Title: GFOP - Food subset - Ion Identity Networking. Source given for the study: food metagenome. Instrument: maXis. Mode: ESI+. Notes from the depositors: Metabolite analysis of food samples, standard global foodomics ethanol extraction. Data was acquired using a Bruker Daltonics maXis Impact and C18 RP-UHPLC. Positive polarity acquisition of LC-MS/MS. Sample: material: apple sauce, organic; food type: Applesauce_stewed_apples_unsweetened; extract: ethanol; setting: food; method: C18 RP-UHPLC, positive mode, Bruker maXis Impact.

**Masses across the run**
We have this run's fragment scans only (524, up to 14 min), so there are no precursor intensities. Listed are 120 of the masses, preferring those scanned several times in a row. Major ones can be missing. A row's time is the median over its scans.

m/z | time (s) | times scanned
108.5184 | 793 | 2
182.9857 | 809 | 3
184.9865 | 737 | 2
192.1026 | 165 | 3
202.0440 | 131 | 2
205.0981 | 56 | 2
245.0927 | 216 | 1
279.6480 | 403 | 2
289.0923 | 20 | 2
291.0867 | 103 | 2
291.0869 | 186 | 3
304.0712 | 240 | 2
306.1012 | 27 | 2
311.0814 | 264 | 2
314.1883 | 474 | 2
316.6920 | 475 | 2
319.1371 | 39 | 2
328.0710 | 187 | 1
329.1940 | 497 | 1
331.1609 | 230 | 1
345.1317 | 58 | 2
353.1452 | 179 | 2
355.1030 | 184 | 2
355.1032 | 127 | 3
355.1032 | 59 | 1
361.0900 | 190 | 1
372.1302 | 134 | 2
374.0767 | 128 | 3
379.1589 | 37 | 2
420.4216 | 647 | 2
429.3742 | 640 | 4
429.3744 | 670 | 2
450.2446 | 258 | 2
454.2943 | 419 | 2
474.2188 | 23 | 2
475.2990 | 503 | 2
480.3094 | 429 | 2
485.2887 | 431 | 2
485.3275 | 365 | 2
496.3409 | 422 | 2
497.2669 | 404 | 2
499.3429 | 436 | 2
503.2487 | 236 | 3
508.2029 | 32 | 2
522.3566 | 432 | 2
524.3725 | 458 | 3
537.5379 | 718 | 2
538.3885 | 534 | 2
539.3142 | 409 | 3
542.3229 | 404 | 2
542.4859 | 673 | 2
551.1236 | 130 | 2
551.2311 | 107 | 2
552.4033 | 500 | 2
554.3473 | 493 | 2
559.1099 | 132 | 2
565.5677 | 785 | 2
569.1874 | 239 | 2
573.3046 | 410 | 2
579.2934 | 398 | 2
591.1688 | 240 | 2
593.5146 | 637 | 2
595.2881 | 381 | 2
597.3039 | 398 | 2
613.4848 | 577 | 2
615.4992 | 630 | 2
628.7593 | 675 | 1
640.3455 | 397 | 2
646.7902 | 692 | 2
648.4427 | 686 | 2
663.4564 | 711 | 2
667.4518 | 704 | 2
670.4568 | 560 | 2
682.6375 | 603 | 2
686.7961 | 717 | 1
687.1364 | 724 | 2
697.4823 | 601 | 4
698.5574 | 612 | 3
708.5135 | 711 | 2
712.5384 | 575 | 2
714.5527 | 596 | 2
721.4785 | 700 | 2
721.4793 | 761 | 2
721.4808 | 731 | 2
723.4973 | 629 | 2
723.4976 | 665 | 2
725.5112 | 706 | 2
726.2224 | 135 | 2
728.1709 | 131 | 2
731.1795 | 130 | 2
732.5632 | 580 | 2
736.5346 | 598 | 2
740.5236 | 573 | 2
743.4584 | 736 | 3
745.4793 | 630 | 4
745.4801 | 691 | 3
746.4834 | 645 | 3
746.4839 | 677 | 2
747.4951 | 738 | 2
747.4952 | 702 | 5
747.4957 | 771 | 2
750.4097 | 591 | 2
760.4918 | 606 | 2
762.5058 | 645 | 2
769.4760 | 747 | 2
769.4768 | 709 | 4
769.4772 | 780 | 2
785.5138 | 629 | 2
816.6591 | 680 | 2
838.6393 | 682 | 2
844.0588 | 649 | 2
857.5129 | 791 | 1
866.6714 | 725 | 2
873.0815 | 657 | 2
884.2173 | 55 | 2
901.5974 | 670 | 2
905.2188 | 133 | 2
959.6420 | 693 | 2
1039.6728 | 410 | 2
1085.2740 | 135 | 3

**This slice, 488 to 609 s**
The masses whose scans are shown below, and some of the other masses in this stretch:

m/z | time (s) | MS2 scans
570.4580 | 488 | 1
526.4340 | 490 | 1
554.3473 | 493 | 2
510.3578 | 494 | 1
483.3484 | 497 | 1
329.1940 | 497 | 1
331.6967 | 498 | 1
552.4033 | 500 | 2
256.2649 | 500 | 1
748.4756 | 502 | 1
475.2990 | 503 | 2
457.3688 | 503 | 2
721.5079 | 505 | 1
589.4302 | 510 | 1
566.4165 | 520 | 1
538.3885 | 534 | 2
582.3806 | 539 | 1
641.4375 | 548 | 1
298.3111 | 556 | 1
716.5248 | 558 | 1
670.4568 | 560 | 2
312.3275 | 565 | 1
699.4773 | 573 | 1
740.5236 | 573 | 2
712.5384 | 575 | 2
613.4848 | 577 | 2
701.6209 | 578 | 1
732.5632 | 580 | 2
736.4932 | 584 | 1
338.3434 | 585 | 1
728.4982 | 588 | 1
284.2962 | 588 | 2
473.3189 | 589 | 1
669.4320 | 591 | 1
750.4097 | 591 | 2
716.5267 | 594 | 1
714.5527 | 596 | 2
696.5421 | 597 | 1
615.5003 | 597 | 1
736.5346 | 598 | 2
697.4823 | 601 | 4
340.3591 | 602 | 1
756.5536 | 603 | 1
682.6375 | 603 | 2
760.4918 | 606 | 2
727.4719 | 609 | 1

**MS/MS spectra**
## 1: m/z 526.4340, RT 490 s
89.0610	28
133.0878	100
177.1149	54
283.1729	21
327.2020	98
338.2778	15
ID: Composition C27H60NO8+; not identified further. This scan alone may not settle the call.

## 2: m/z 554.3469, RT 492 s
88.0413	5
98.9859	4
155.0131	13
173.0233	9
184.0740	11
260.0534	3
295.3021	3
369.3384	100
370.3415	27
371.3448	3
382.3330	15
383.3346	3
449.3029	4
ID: Likely the lipid LPS 20:0 (C26H52NO9P, [M+H]+). Confidence 0.78.
Assigned peaks: 184.0740 C5H15NO4P+; 369.3384 C23H45O3+; 382.3330 C23H44NO3+

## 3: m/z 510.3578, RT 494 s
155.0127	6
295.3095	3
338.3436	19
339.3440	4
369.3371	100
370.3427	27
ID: Lipid: LPE 20:0 (C25H52NO7P, [M+H]+).
Assigned peaks: 338.3436 C22H44NO+

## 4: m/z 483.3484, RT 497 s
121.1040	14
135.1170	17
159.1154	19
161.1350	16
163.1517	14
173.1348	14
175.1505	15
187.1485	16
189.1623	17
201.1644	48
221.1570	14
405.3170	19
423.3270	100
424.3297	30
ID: Composition C31H47O4+; not identified further. Confidence 0.99.
Assigned peaks: 135.1170 C10H15+; 187.1485 C14H19+; 201.1644 C15H21+; 405.3170 C29H41O+ (C2H6O3 lost); 423.3270 C29H43O2+ (C2H4O2 lost)

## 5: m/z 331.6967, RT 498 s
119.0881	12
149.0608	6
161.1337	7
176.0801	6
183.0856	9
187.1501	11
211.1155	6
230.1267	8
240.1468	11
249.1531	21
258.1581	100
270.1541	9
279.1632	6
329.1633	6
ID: Unknown.

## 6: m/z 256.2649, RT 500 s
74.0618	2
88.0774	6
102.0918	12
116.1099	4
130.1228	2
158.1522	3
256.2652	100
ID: Composition C16H34NO+; not identified further. This scan alone may not settle the call.

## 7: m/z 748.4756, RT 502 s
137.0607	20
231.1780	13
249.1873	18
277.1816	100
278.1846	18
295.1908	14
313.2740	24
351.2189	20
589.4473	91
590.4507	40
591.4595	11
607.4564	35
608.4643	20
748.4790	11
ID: Tentative composition C38H71NO11P+.

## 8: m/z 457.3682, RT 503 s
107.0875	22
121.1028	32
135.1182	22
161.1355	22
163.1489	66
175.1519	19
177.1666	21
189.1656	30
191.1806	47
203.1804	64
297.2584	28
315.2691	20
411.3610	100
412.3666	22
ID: C30H49O3+; most likely C30H48O3 as [M+H]+. No structure assigned. Confidence 0.94. Class: Prenol lipids.
Assigned peaks: 121.1028 C9H13+; 135.1182 C10H15+; 163.1489 C12H19+; 189.1656 C14H21+; 191.1806 C14H23+; 203.1804 C15H23+; 297.2584 C22H33+; 315.2691 C22H35O+

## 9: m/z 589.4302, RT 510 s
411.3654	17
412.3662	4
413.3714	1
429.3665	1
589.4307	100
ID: Composition C30H62NaO9+; not identified further. Another ion of the same compound would help confirm this.

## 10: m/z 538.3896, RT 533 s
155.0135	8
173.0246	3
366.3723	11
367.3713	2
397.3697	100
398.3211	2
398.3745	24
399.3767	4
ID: Level 3: LPE 22:0 | C27H56NO7P | [M+H]+.
Assigned peaks: 397.3697 C25H49O3+

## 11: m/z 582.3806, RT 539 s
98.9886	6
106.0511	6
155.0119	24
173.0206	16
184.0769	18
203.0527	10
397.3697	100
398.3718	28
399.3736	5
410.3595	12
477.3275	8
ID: Tentatively the lipid LPS 22:0 (C28H56NO9P, [M+H]+). Confidence 0.67.
Assigned peaks: 106.0511 C3H8NO3+; 155.0119 C3H8O5P+; 184.0769 C12H10NO+; 397.3697 C25H49O3+

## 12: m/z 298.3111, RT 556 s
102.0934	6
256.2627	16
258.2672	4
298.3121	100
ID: Composition C19H40NO+; not identified further.

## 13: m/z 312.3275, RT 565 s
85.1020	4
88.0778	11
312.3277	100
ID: Tentative composition C20H42NO+. This scan alone may not settle the call.

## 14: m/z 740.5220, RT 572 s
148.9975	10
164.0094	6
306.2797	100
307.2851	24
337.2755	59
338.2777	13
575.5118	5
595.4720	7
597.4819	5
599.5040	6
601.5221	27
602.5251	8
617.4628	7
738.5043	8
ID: Composition C41H75NO8P+; not identified further.

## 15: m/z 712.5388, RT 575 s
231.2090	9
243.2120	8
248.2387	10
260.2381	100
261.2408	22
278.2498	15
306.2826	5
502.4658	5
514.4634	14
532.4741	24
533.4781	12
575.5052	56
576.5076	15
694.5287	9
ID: Tentatively the lipid HexCer 34:3;O3 (C40H73NO9, [M+H]+). Confidence 0.68.
Assigned peaks: 243.2120 C18H27+; 248.2387 C17H30N+; 260.2381 C18H30N+; 278.2498 C18H32NO+; 502.4658 C33H60NO2+; 514.4634 C34H60NO2+; 532.4741 C34H62NO3+; 575.5052 C37H67O4+; 694.5287 C40H72NO8+ (H2O lost)

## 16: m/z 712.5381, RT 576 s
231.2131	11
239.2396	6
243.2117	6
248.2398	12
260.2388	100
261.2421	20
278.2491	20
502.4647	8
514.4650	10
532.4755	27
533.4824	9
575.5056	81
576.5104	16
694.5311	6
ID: Tentatively the lipid HexCer 34:3;O3 (C40H73NO9, [M+H]+). Confidence 0.68.
Assigned peaks: 231.2131 C17H27+; 243.2117 C18H27+; 248.2398 C17H30N+; 260.2388 C18H30N+; 278.2491 C18H32NO+; 502.4647 C33H60NO2+; 514.4650 C34H60NO2+; 532.4755 C34H62NO3+; 533.4824 C31H65O6+; 575.5056 C37H67O4+; 694.5311 C40H72NO8+ (H2O lost)

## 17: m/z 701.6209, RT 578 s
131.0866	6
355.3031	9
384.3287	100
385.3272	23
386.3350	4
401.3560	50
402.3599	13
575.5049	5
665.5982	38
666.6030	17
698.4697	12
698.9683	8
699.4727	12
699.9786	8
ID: C44H81N2O4+; most likely C44H80N2O4 as [M+H]+. No structure assigned. This scan alone may not settle the call. Confidence 0.72.
Ranked candidates for C44H80N2O4 [M+H]+: 10% CCCCCCC(O)CCCCCCCCCCC(=O)NCc1cccc(CNC(=O)CCCCCCCCCCC(O)CCCCCC)c1; 5% CCCCCCC(O)CCCCCCCCCCC(=O)NCc1ccc(CNC(=O)CCCCCCCCCCC(O)CCCCCC)cc1; 85% other
Assigned peaks: 131.0866 C10H11+; 355.3031 C25H39O+; 384.3287 C26H42NO+; 401.3560 C26H45N2O+; 575.5049 C37H67O4+

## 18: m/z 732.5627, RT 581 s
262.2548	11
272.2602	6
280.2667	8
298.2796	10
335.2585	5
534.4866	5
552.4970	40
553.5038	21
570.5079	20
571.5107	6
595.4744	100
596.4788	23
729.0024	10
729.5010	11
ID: Composition C40H78NO10+; not identified further. This scan alone may not settle the call.

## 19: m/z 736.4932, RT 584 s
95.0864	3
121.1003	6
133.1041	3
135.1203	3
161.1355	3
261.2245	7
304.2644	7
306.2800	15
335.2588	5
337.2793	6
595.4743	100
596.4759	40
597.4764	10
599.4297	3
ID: Level 3: PE 36:6 | C41H70NO8P | [M+H]+.
Assigned peaks: 304.2644 C20H34NO+; 306.2800 C20H36NO+

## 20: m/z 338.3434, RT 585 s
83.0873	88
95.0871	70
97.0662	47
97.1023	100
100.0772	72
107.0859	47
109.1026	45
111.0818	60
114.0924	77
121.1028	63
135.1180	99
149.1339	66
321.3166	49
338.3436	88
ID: C22H44NO+; most likely C22H43NO as [M+H]+. No structure assigned. Confidence 0.97. Class: Fatty Acyls.
Assigned peaks: 95.0871 C7H11+; 97.0662 C6H9O+; 97.1023 C7H13+; 100.0772 C5H10NO+; 107.0859 C8H11+; 109.1026 C8H13+; 111.0818 C7H11O+; 114.0924 C6H12NO+; 121.1028 C9H13+; 135.1180 C10H15+; 149.1339 C11H17+; 321.3166 C22H41O+ (NH3 lost); 338.3436 precursor

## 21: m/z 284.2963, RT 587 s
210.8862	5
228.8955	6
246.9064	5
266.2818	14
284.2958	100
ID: Tentative composition C18H38NO+. This scan alone may not settle the call.

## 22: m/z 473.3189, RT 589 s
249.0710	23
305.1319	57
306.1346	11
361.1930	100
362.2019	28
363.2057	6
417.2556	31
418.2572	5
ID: C29H46O3P+; most likely C29H45O3P as [M+H]+. No structure assigned.

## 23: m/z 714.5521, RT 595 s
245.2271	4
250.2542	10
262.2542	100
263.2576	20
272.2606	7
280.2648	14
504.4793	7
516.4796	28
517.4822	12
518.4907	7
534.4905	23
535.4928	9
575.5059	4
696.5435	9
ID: Tentatively the lipid HexCer 34:2;O3 (C40H75NO9, [M+H]+). Confidence 0.53.
Assigned peaks: 245.2271 C18H29+; 250.2542 C17H32N+; 262.2542 C18H32N+; 272.2606 C16H34NO2+; 280.2648 C18H34NO+; 504.4793 C33H62NO2+; 516.4796 C34H62NO2+; 534.4905 C34H64NO3+; 575.5059 C37H67O4+; 696.5435 C40H74NO8+ (H2O lost)

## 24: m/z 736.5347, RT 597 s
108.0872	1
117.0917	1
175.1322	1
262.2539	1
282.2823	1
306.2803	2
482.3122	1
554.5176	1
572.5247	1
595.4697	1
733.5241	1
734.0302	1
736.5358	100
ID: Comes out with scan 23, and together they fit one molecule, C40H75NO9, as [M+H]+ there and [M+Na]+ here. Tentatively the lipid HexCer 34:2;O3 (C40H75NO9, [M+Na]+). Another ion of the same compound would help confirm this. Confidence 0.91.
Assigned peaks: 117.0917 C6H13O2+; 262.2539 C18H32N+; 306.2803 C20H36NO+; 482.3122 C24H45NNaO7+; 554.5176 C34H68NO4+; 736.5358 precursor

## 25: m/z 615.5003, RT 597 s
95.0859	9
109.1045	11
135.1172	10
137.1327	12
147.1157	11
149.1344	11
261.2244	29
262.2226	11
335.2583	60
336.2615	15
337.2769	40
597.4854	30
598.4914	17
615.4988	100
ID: Composition C39H67O5+; not identified further. This scan alone may not settle the call.

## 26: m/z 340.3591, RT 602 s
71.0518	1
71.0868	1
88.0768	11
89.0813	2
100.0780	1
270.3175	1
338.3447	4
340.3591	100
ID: C22H46NO+; most likely C22H45NO as [M+H]+. No structure assigned. Confidence 0.98.
Ranked candidates for C22H45NO [M+H]+: 6% N-octadecylbutanamide, CCCCCCCCCCCCCCCCCCNC(=O)CCC; 4% 2-methyl-N-octadecylpropanamide, CCCCCCCCCCCCCCCCCCNC(=O)C(C)C; 3% 4-octadecylmorpholine, CCCCCCCCCCCCCCCCCCN1CCOCC1; 87% other
Assigned peaks: 71.0868 C5H11+; 88.0768 C4H10NO+; 270.3175 C18H40N+ (C4H6O lost); 340.3591 precursor

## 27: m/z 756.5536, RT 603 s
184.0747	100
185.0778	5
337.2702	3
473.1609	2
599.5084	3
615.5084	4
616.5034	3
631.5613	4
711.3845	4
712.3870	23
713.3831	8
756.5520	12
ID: Level 3: PC 34:3 | C42H78NO8P | [M+H]+.
Assigned peaks: 184.0747 C5H15NO4P+; 756.5520 precursor

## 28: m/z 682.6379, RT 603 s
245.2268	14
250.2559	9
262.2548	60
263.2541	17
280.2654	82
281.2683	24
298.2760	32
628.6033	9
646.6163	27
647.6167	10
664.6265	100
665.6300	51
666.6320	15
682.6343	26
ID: C42H84NO5+; most likely C42H83NO5 as [M+H]+. No structure assigned. Confidence 0.98. Class: Sphingolipids.
Assigned peaks: 262.2548 C18H32N+; 280.2654 C18H34NO+; 298.2760 C18H36NO2+; 646.6163 C42H80NO3+ (2 H2O lost); 664.6265 C42H82NO4+ (H2O lost); 682.6343 precursor

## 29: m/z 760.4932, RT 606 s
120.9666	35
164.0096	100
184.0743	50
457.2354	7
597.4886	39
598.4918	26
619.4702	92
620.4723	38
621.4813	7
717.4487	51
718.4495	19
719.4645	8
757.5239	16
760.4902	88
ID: Composition C41H72NNaO8P+; not identified further. Confidence 0.98. Class: Glycerophospholipids.
Assigned peaks: 164.0096 C2H8NNaO4P+; 457.2354 C21H39NaO7P+; 717.4487 C39H67NaO8P+ (C2H5N lost); 719.4645 C39H69NaO8P+ (C2H3N lost); 760.4902 precursor

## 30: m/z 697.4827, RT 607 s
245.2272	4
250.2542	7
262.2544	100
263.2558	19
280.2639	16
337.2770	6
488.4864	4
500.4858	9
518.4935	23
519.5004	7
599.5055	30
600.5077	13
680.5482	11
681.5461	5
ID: Composition C39H70O8P+; not identified further. This scan alone may not settle the call. Much of the strong signal is not assigned to this ion.

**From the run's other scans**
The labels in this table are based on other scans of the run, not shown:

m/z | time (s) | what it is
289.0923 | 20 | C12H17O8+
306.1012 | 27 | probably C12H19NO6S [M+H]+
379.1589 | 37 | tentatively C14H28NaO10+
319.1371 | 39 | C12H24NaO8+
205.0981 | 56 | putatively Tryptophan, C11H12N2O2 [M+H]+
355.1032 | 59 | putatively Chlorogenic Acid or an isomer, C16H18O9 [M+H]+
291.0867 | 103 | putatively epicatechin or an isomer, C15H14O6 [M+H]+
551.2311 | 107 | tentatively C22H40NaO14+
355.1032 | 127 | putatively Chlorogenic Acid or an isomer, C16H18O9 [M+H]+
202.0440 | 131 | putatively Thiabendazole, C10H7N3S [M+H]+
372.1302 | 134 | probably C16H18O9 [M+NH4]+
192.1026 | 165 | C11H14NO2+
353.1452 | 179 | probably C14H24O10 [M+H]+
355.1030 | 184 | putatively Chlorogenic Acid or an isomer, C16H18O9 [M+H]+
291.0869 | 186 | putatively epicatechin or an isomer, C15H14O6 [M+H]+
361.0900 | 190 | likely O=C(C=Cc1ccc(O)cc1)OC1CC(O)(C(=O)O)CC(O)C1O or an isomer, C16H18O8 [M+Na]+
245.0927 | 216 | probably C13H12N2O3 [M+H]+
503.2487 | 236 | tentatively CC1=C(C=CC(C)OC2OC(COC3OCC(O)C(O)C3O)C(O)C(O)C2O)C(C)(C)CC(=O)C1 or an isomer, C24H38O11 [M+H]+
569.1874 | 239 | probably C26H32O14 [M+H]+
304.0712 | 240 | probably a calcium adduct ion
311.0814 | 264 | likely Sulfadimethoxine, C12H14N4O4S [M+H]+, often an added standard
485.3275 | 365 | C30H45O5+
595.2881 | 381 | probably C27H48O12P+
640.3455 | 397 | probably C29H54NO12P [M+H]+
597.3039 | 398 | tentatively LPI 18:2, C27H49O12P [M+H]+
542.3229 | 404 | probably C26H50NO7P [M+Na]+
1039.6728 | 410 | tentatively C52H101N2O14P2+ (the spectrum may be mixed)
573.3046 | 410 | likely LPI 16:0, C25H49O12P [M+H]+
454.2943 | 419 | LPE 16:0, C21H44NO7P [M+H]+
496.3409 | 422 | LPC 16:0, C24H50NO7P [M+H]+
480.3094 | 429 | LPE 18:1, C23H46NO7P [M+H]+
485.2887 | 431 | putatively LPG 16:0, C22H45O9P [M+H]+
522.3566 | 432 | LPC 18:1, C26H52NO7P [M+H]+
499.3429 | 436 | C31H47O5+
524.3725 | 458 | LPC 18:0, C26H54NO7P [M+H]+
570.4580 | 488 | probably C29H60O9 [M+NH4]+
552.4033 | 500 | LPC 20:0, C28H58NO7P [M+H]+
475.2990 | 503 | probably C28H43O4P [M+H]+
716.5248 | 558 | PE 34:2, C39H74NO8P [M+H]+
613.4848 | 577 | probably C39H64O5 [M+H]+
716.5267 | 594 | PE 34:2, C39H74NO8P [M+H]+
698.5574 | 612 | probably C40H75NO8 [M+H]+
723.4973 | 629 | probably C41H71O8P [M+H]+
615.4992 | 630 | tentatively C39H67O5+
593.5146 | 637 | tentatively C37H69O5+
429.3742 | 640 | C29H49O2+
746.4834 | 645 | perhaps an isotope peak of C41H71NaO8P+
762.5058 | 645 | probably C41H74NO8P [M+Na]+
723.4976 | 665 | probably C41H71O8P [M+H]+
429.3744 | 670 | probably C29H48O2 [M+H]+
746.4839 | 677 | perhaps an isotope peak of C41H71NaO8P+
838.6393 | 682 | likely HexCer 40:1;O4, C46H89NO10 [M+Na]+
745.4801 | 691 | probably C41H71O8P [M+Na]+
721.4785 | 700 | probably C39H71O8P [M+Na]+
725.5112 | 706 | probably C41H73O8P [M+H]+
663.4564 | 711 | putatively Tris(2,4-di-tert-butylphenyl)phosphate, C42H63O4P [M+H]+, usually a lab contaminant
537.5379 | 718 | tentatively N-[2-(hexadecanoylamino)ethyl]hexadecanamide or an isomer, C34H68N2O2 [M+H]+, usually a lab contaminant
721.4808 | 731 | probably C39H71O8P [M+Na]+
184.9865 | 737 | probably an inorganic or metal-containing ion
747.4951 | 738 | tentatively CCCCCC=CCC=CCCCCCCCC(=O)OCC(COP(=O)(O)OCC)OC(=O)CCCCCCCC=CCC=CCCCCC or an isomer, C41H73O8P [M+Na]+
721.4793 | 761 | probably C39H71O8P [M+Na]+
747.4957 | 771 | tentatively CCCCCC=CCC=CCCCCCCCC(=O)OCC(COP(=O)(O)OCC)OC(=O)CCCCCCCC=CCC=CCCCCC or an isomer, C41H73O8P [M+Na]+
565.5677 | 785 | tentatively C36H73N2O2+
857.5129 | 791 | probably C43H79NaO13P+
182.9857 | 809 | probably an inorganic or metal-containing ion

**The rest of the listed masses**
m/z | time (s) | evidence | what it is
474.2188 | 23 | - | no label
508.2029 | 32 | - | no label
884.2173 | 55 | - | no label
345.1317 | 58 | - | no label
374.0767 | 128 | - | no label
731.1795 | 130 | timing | probably [2M+Na]+ of the molecule that gives 355.1032 (putatively Chlorogenic Acid or an isomer)
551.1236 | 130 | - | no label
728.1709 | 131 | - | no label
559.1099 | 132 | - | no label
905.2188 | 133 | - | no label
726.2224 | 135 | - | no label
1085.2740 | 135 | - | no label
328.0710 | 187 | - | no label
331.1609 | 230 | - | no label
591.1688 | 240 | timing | probably [M+Na]+ of the molecule that gives 569.1874 (C26H32O14)
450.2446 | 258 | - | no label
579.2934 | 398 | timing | probably [M+H-H2O]+ of the molecule that gives 597.3039 (tentatively LPI 18:2)
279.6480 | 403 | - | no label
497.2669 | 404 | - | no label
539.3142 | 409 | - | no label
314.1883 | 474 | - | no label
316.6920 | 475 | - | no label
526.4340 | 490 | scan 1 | probably C27H60NO8+
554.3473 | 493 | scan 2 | likely LPS 20:0, C26H52NO9P [M+H]+
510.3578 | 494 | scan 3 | LPE 20:0, C25H52NO7P [M+H]+
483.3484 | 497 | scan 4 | C31H47O4+
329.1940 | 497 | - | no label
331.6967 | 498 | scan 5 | no label
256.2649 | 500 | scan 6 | probably C16H34NO+
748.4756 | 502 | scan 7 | tentatively C38H71NO11P+
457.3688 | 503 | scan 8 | probably C30H48O3 [M+H]+
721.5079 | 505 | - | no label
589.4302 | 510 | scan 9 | probably C30H62NaO9+
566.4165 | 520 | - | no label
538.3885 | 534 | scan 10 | LPE 22:0, C27H56NO7P [M+H]+
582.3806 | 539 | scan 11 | tentatively LPS 22:0, C28H56NO9P [M+H]+
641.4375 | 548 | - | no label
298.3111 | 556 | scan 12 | probably C19H40NO+
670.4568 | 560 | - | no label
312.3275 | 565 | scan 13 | tentatively C20H42NO+
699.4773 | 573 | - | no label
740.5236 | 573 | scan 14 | probably C41H75NO8P+
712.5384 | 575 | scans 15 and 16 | tentatively HexCer 34:3;O3, C40H73NO9 [M+H]+
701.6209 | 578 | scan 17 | probably C44H80N2O4 [M+H]+
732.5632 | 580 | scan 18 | probably C40H78NO10+
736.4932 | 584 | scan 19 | PE 36:6, C41H70NO8P [M+H]+
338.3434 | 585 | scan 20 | probably C22H43NO [M+H]+
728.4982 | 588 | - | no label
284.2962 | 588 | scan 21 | tentatively C18H38NO+
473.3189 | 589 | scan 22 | probably C29H45O3P [M+H]+
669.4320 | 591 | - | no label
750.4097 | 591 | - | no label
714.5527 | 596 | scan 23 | tentatively HexCer 34:2;O3, C40H75NO9 [M+H]+
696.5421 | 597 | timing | probably [M+H-H2O]+ of the molecule that gives 714.5527 (tentatively HexCer 34:2;O3)
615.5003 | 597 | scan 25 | probably C39H67O5+
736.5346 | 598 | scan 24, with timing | probably [M+Na]+ of the molecule that gives 714.5527 (tentatively HexCer 34:2;O3)
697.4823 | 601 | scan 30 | probably C39H70O8P+ (the spectrum may be mixed)
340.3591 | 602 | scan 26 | probably C22H45NO [M+H]+
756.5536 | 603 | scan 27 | PC 34:3, C42H78NO8P [M+H]+
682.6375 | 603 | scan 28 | probably C42H83NO5 [M+H]+
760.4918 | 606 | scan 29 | C41H72NNaO8P+
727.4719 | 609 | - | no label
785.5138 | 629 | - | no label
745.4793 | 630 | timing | probably [M+Na]+ of the molecule that gives 723.4973 (C41H71O8P)
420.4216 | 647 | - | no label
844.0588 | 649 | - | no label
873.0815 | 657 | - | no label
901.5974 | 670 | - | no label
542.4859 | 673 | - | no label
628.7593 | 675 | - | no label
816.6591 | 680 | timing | probably [M+H]+ of the molecule that gives 838.6393 (likely HexCer 40:1;O4)
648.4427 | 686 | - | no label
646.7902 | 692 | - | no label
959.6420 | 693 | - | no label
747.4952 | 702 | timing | probably [M+Na]+ of the molecule that gives 725.5112 (C41H73O8P)
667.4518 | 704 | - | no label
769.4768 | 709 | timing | probably [M+2Na-H]+ of the molecule that gives 725.5112 (C41H73O8P)
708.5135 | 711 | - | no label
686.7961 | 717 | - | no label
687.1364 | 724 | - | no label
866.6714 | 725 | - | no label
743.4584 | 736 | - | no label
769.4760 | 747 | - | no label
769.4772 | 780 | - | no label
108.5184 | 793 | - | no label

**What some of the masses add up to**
- At 127 s, 2 masses probably come from one molecule, putatively Chlorogenic Acid or an isomer (C16H18O9): 355.1032 [M+H]+ and 731.1795 [2M+Na]+.
- At 239 s, 2 masses probably come from one molecule, C26H32O14: 569.1874 [M+H]+ and 591.1688 [M+Na]+.
- At 398 s, 2 masses probably come from one molecule, tentatively LPI 18:2 (C27H49O12P): 597.3039 [M+H]+ and 579.2934 [M+H-H2O]+.
- At 596 s, 3 masses probably come from one molecule, tentatively HexCer 34:2;O3 (C40H75NO9): 714.5527 [M+H]+, 736.5346 [M+Na]+ and 696.5421 [M+H-H2O]+.
- At 629 s, 2 masses probably come from one molecule, C41H71O8P: 723.4973 [M+H]+ and 745.4793 [M+Na]+.
- At 682 s, 2 masses probably come from one molecule, likely HexCer 40:1;O4 (C46H89NO10): 838.6393 [M+Na]+ and 816.6591 [M+H]+.
- At 706 s, 3 masses probably come from one molecule, C41H73O8P: 725.5112 [M+H]+, 747.4952 [M+Na]+ and 769.4768 [M+2Na-H]+.